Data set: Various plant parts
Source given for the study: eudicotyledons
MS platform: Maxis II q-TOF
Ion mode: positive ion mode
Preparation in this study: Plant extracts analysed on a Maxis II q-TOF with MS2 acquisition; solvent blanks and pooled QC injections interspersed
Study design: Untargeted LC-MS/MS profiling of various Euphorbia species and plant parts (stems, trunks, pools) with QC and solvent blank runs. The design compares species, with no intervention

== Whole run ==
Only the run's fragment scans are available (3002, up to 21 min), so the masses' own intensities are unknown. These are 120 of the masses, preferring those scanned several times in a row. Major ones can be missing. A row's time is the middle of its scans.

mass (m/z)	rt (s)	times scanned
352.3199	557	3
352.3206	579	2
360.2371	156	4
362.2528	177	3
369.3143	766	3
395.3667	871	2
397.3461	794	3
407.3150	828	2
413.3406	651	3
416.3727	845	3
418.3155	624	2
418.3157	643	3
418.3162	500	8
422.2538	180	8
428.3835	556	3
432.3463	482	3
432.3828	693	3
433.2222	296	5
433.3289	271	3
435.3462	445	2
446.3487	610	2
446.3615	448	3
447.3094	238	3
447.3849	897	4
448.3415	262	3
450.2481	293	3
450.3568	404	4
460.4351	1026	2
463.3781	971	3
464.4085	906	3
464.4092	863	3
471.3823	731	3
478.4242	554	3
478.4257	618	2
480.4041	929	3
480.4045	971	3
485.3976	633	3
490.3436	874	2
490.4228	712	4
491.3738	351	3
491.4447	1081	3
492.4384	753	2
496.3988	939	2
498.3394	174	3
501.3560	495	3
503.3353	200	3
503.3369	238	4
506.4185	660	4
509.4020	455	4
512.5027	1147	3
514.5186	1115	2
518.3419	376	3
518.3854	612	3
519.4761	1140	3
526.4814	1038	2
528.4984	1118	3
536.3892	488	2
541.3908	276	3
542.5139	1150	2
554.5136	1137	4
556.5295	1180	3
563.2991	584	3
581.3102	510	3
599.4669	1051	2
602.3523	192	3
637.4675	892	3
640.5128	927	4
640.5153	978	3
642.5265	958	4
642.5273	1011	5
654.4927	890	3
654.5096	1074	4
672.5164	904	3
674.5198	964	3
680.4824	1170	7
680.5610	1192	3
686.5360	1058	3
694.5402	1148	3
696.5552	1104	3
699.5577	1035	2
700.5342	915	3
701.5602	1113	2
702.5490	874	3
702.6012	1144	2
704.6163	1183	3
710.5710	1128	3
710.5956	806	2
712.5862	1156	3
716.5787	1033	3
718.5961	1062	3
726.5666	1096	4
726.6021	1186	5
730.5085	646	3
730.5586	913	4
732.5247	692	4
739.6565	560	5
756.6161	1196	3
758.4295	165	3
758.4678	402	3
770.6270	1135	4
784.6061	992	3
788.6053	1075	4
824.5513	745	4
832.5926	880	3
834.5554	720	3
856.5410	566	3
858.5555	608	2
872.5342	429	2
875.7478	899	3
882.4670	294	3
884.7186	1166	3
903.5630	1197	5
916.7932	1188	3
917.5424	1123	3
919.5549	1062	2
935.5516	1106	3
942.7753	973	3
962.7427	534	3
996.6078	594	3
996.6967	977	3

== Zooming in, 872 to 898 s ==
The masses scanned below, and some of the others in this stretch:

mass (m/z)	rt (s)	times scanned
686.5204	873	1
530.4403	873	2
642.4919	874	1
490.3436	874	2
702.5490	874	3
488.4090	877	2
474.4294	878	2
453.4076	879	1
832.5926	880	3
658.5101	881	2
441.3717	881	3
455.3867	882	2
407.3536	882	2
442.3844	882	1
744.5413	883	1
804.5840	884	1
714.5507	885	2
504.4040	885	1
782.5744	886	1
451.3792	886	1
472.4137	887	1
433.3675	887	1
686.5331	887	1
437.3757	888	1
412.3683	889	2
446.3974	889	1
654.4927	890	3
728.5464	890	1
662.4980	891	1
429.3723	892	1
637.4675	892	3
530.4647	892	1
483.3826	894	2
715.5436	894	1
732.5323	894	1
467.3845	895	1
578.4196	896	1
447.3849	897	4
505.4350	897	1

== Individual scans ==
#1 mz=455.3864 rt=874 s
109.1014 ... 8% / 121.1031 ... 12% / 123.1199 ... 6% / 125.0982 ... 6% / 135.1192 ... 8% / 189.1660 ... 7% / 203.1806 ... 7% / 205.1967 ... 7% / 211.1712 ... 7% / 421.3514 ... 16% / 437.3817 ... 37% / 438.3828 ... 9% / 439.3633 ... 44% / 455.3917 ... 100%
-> Ion formula C31H51O2+; adduct and structure open. A better scan would help confirm this.

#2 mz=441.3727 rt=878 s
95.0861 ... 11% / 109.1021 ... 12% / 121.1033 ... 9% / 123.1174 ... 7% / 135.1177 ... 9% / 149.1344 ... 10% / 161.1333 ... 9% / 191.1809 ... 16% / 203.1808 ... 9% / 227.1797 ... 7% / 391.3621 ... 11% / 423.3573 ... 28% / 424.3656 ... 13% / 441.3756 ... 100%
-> Ion formula C30H49O2+; adduct and structure open. (p = 0.99).
Peak formulas, by exact mass:
95.0861 = C7H11+
109.1021 = C8H13+
191.1809 = C14H23+
203.1808 = C15H23+
227.1797 = C17H23+
423.3573 = C30H47O+
441.3756 = precursor

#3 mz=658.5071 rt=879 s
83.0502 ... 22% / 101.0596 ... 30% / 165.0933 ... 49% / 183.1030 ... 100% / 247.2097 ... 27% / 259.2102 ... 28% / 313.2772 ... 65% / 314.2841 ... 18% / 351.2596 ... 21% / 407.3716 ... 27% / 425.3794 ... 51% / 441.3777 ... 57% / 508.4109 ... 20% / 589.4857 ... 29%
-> Ion formula probably C40H68NO6+. A better scan would help confirm this. (p = 0.67).
Peak formulas, by exact mass:
83.0502 = C5H7O+
101.0596 = C5H9O2+
183.1030 = C10H15O3+
314.2841 = C22H36N+
425.3794 = C30H49O+
508.4109 = C34H54NO2+
589.4857 = C37H65O5+

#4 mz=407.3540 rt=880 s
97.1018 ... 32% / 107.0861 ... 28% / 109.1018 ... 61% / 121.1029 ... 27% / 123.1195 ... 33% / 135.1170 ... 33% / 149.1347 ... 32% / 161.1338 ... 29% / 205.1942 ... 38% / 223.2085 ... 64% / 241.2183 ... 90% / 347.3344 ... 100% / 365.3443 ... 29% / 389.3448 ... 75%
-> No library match. No formula scored well. Precursor loses H2O to 389.3448, C2H2O to 365.3443, C2H4O2 to 347.3344. By mass alone: 109.1018 C8H13+, 107.0861 C8H11+, 97.1018 C7H13+.

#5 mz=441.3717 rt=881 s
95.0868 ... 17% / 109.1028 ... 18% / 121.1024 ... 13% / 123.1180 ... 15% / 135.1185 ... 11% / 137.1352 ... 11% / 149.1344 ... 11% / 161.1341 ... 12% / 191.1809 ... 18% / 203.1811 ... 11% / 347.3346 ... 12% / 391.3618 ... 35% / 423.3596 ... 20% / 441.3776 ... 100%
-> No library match. No formula scored well. Precursor loses H2O to 423.3596. By mass alone: 109.1028 C8H13+, 95.0868 C7H11+.

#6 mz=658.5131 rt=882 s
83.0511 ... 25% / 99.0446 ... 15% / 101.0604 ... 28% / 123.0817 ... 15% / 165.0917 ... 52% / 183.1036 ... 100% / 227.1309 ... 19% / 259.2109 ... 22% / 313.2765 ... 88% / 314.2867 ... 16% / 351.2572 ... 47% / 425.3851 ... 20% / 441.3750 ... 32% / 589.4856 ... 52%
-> Ion formula probably C37H70NO8+. What was isolated is the M+2 isotope of that ion. (p = 0.72)

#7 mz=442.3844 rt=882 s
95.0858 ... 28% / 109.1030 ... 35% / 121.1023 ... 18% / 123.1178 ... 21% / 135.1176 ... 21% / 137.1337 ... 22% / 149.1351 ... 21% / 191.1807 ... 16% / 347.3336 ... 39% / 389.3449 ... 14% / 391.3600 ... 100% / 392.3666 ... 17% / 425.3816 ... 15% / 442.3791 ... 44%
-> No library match. No formula scored well. By mass alone: 137.1337 C10H17+.

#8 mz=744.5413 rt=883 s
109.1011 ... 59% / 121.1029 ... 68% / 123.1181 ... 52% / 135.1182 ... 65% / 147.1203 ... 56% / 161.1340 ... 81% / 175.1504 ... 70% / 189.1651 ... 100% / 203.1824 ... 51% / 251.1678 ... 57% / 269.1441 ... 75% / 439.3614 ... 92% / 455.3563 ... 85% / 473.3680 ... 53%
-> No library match. No formula scored well.

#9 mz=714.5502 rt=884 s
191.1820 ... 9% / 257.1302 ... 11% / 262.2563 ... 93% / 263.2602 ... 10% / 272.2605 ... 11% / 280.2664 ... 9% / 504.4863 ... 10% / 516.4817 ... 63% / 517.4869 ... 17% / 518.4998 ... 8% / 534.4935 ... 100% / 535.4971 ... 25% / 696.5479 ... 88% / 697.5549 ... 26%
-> C40H76NO9+; most likely C40H75NO9 as [M+H]+. No structure assigned.

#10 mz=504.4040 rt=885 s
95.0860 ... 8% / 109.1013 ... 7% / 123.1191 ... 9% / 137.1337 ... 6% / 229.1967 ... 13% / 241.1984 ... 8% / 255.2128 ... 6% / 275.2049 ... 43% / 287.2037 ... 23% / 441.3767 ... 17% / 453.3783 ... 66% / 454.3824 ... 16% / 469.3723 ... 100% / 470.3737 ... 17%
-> Ion formula C31H54NO4+; adduct and structure open.

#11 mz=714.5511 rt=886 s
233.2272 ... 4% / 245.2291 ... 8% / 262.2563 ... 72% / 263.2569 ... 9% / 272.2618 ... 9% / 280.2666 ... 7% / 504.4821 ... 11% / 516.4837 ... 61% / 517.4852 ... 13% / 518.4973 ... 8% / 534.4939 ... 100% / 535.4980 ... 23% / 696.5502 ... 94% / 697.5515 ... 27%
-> C40H76NO9+; most likely C40H75NO9 as [M+H]+. No structure assigned.

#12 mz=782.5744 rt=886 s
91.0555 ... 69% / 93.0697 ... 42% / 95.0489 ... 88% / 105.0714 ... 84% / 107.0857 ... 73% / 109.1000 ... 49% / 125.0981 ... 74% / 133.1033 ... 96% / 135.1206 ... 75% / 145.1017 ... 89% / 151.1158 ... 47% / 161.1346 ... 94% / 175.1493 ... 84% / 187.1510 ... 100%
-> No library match. No formula scored well.

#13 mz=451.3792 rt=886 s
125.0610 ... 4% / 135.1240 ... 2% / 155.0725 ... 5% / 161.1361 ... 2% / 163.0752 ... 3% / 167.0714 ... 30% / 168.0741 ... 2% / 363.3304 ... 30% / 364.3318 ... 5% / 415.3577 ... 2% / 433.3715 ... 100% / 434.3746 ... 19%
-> C28H51O4+; most likely C28H50O4 as [M+H]+. No structure assigned. A better scan would help confirm this. (p = 0.73).
Peak formulas, by exact mass:
125.0610 = C7H9O2+
167.0714 = C9H11O3+
433.3715 = C28H49O3+

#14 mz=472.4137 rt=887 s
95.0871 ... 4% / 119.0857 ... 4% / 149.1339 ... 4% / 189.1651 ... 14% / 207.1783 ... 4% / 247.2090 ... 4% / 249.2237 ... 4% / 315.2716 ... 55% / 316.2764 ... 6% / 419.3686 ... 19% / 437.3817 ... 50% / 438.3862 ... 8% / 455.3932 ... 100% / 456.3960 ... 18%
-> Ion formula probably C31H54NO2+.

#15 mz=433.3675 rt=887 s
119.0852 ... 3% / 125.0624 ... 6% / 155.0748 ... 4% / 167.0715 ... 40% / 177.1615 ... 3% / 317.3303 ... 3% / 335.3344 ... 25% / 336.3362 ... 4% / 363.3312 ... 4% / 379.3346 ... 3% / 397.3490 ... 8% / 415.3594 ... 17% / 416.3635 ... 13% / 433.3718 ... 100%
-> Appears at about the same time as scan 13, and together they fit one molecule, C28H50O4, as [M+H]+ there and [M+H-H2O]+ here. The ion is then C28H49O3+.
Peak formulas, by exact mass:
119.0852 = C9H11+
167.0715 = C9H11O3+
177.1615 = C13H21+
379.3346 = C28H43+
397.3490 = C28H45O+
415.3594 = C28H47O2+
433.3718 = precursor

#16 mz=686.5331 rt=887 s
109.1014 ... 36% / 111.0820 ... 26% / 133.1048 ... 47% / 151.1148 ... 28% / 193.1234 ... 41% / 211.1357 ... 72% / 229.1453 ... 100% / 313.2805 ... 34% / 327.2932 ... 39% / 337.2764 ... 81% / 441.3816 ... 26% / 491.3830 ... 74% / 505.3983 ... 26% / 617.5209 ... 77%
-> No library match. No formula scored well. By mass alone: 111.0820 C7H11O+, 109.1014 C8H13+.

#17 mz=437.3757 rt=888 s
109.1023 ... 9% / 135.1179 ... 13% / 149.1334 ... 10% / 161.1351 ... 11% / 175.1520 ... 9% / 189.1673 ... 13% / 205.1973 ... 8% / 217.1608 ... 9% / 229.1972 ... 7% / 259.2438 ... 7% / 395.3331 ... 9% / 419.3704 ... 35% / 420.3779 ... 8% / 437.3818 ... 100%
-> Ion formula probably C31H49O+. (p = 0.68).
Candidates for C31H48O [M+H]+, with the chance of each:
C=CC1(C)C(=O)CCC2(C)C1CCC1(C)C2CC=C2C3C(C)C(C)CCC3(C)CCC21C, p=14%
C=C(C)C1CCC2(C=O)CCC3(C)C(CCC4C5(C)CC=C(C)C(C)(C)C5CCC43C)C12, p=8%
C#CC1(C)C(O)CCC2(C)C1CCC1(C)C2CCC2C3C(C(=C)C)CCC3(C)CCC21C, p=6%
C=CC12CCC(C(=C)C)C1C1CCC3C4(C)CCC(=O)C(C)(C)C4CCC3(C)C1(C)CC2, p=5%
not listed, p=67%
Peak formulas, by exact mass:
109.1023 = C8H13+
217.1608 = C15H21O+
229.1972 = C17H25+
259.2438 = C19H31+
395.3331 = C28H43O+
419.3704 = C31H47+
437.3818 = precursor

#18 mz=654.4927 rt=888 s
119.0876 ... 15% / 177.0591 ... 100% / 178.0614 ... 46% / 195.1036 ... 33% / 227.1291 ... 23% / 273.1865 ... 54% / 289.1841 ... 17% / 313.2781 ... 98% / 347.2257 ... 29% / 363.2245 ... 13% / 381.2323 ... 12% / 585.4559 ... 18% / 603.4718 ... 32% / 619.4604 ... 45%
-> Ion formula probably C37H68NO8+. (p = 0.56).
Peak formulas, by exact mass:
227.1291 = C12H19O4+
273.1865 = C18H25O2+
619.4604 = C37H63O7+

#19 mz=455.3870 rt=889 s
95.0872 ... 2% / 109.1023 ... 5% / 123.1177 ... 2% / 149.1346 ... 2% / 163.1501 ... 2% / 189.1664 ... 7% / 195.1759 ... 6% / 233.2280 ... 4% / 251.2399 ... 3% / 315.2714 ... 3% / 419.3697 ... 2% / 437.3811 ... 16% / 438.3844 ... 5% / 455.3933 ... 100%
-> Ion formula probably C31H51O2+. (p = 0.87).
Candidates for C31H50O2 [M+H]+, with the chance of each:
CC(=O)C12CCC(C)C(C)C1C1=CCC3C4(C)CCC(O)C(C)(C)C4CCC3(C)C1(C)CC2, p=9%
C=C(C)C1CCC2(C(C)=O)CCC3(C)C(CCC4C5(C)CCC(O)C(C)(C)C5CCC43C)C12, p=8%
C=C1CC(C)(C)CC2C3=CCC4C5(C)CCC(O)C(C)(CO)C5CCC4(C)C3(C)CCC12C, p=4%
not listed, p=79%
Peak formulas, by exact mass:
95.0872 = C7H11+
109.1023 = C8H13+
195.1759 = C13H23O+
233.2280 = C17H29+
419.3697 = C31H47+
437.3811 = C31H49O+

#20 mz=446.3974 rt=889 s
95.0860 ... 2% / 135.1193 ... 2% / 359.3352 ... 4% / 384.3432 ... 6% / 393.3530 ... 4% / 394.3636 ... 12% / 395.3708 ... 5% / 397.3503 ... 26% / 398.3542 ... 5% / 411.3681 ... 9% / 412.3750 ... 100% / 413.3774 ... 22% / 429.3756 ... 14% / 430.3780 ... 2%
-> C29H52NO2+; most likely C29H48O2 as [M+NH4]+. No structure assigned. Some main peaks are unassigned, so the spectrum may be mixed.

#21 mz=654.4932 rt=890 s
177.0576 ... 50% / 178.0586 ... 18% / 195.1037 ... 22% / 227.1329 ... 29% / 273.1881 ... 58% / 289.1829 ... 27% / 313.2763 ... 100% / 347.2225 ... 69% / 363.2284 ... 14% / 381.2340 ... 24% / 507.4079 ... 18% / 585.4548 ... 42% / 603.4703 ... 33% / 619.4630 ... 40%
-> Ion formula probably C37H68NO8+. (p = 0.56).
Peak formulas, by exact mass:
347.2225 = C21H31O4+
507.4079 = C31H55O5+

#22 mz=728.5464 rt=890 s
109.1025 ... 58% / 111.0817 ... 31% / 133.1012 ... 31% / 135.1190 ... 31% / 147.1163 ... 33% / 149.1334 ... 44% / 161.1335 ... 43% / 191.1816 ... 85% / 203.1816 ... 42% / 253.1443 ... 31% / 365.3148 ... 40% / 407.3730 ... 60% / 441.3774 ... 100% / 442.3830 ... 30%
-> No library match. No formula scored well. By mass alone: 109.1025 C8H13+.

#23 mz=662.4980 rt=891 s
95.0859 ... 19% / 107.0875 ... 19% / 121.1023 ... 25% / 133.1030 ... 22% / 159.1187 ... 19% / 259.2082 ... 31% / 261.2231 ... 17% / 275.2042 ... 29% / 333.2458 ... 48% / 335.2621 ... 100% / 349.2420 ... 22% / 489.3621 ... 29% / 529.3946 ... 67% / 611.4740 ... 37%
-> Ion formula probably C39H68NO7+. (p = 0.53).
Peak formulas, by exact mass:
95.0859 = C7H11+
259.2082 = C18H27O+
261.2231 = C18H29O+
489.3621 = C30H49O5+

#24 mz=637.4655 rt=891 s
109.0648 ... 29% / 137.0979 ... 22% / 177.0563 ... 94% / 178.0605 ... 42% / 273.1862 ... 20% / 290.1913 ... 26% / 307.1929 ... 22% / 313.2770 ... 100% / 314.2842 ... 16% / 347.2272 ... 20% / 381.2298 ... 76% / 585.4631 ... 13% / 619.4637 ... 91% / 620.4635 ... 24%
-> Ion formula probably C37H65O8+. (p = 0.77).
Peak formulas, by exact mass:
109.0648 = C7H9O+
177.0563 = C10H9O3+
273.1862 = C18H25O2+
307.1929 = C18H27O4+
381.2298 = C21H33O6+

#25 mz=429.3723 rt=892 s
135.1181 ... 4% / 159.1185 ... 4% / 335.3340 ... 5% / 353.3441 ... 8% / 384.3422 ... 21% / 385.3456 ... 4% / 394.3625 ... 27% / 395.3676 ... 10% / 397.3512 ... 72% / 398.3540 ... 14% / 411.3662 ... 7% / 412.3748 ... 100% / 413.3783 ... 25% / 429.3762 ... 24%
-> C29H49O2+; most likely C29H48O2 as [M+H]+. No structure assigned. Some main peaks are unassigned, so the spectrum may be mixed.

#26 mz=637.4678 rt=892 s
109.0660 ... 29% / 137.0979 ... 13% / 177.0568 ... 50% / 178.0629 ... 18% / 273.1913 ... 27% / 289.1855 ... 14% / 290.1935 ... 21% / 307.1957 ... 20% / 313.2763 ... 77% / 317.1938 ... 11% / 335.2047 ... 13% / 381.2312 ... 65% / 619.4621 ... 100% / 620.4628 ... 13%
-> Ion formula probably C37H65O8+.
Peak formulas, by exact mass:
109.0660 = C7H9O+
313.2763 = C19H37O3+
317.1938 = C16H29O6+
335.2047 = C16H31O7+
619.4621 = C37H63O7+

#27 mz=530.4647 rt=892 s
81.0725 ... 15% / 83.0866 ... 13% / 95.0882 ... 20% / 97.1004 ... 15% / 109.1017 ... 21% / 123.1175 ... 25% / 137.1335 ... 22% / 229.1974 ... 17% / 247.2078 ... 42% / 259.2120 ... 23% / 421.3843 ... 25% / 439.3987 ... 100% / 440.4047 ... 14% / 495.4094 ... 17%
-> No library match. No formula scored well. Precursor loses C3H9NO2 to 439.3987. By mass alone: 137.1335 C10H17+, 109.1017 C8H13+, 97.1004 C7H13+, 83.0866 C6H11+.

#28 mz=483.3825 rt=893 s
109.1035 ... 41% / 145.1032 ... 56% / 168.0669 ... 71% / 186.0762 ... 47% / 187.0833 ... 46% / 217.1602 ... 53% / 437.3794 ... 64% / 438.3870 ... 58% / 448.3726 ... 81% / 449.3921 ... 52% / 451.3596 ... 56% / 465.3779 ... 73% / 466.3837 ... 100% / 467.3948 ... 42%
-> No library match. No formula scored well. Precursor loses CH4O to 451.3596, H2S to 449.3921, CH2O2 to 437.3794.

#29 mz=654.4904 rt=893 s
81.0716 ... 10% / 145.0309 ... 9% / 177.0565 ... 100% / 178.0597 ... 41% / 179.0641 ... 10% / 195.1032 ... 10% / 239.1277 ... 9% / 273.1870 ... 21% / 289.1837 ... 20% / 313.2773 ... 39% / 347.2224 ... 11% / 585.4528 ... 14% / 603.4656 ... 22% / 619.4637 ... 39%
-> Ion formula probably C37H68NO8+. (p = 0.56).
Peak formulas, by exact mass:
81.0716 = C6H9+
239.1277 = C13H19O4+
273.1870 = C18H25O2+
347.2224 = C21H31O4+

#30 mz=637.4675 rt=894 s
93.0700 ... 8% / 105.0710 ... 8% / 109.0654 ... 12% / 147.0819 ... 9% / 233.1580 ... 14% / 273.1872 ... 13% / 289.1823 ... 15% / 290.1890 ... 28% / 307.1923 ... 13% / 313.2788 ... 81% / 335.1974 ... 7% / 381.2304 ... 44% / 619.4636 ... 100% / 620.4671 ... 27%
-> Ion formula probably C37H65O8+.

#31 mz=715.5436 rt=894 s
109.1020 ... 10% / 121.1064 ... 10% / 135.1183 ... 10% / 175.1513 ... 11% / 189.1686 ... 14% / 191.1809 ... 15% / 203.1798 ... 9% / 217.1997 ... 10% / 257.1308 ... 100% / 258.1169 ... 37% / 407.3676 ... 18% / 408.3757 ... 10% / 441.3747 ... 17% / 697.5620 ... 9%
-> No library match. No formula scored well. By mass alone: 109.1020 C8H13+.

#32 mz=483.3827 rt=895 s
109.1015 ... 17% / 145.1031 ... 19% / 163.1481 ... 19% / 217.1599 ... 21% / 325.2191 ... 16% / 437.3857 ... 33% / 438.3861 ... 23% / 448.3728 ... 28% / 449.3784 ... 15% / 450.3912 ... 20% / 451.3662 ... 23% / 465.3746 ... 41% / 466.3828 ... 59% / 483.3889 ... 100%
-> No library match. No formula scored well. Precursor loses H2O to 465.3746. By mass alone: 109.1015 C8H13+.

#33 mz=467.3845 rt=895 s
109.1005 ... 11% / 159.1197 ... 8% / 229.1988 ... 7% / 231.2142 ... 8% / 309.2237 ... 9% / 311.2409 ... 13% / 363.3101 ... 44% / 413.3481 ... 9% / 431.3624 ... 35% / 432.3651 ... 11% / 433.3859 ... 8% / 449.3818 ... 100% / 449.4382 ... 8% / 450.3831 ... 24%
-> Ion formula probably C32H51O2+. A better scan would help confirm this. (p = 0.66).
Peak formulas, by exact mass:
109.1005 = C8H13+
309.2237 = C22H29O+
431.3624 = C32H47+
449.3818 = C32H49O+

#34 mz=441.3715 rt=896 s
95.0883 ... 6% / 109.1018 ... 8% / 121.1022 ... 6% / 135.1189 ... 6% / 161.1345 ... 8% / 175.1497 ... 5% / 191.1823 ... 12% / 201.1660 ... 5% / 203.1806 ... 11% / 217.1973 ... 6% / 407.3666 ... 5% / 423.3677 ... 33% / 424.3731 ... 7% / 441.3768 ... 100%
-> Ion formula C30H49O2+; adduct and structure open.

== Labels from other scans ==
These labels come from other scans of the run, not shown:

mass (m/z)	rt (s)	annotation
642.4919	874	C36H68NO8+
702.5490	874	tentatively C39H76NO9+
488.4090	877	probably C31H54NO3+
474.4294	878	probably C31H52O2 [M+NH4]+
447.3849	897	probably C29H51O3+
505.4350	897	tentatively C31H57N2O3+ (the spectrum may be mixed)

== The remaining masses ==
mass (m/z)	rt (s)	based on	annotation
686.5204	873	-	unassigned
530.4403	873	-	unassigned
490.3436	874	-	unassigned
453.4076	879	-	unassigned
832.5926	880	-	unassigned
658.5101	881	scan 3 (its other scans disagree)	tentatively C40H68NO6+
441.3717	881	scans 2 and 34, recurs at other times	C30H49O2+ (perhaps background, or a peak's tail)
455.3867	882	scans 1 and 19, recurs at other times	probably C31H51O2+ (perhaps background, or a peak's tail)
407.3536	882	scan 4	unassigned
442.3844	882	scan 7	unassigned
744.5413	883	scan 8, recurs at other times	unassigned (perhaps background, or a peak's tail)
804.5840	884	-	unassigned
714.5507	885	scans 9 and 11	probably C40H75NO9 [M+H]+
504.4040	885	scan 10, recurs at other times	probably C31H54NO4+ (perhaps background, or a peak's tail)
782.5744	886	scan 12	unassigned
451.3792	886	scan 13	probably C28H50O4 [M+H]+
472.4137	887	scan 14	tentatively C31H54NO2+
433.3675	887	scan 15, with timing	probably [M+H-H2O]+ of the molecule that gives 451.3792 (C28H50O4)
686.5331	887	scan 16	unassigned
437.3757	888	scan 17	tentatively C31H49O+
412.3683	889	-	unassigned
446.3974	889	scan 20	probably C29H48O2 [M+NH4]+ (the spectrum may be mixed)
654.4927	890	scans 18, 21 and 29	tentatively C37H68NO8+
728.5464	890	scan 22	unassigned
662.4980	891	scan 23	tentatively C39H68NO7+
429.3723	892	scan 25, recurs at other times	probably C29H48O2 [M+H]+ (the spectrum may be mixed) (perhaps background, or a peak's tail)
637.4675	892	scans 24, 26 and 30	tentatively C37H65O8+
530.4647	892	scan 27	unassigned
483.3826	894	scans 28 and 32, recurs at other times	unassigned (perhaps background, or a peak's tail)
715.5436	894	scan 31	unassigned
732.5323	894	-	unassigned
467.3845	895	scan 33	tentatively C32H51O2+
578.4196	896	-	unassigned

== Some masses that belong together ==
- At 886 s, 2 masses probably come from one molecule, C28H50O4: 451.3792 [M+H]+ and 433.3675 [M+H-H2O]+.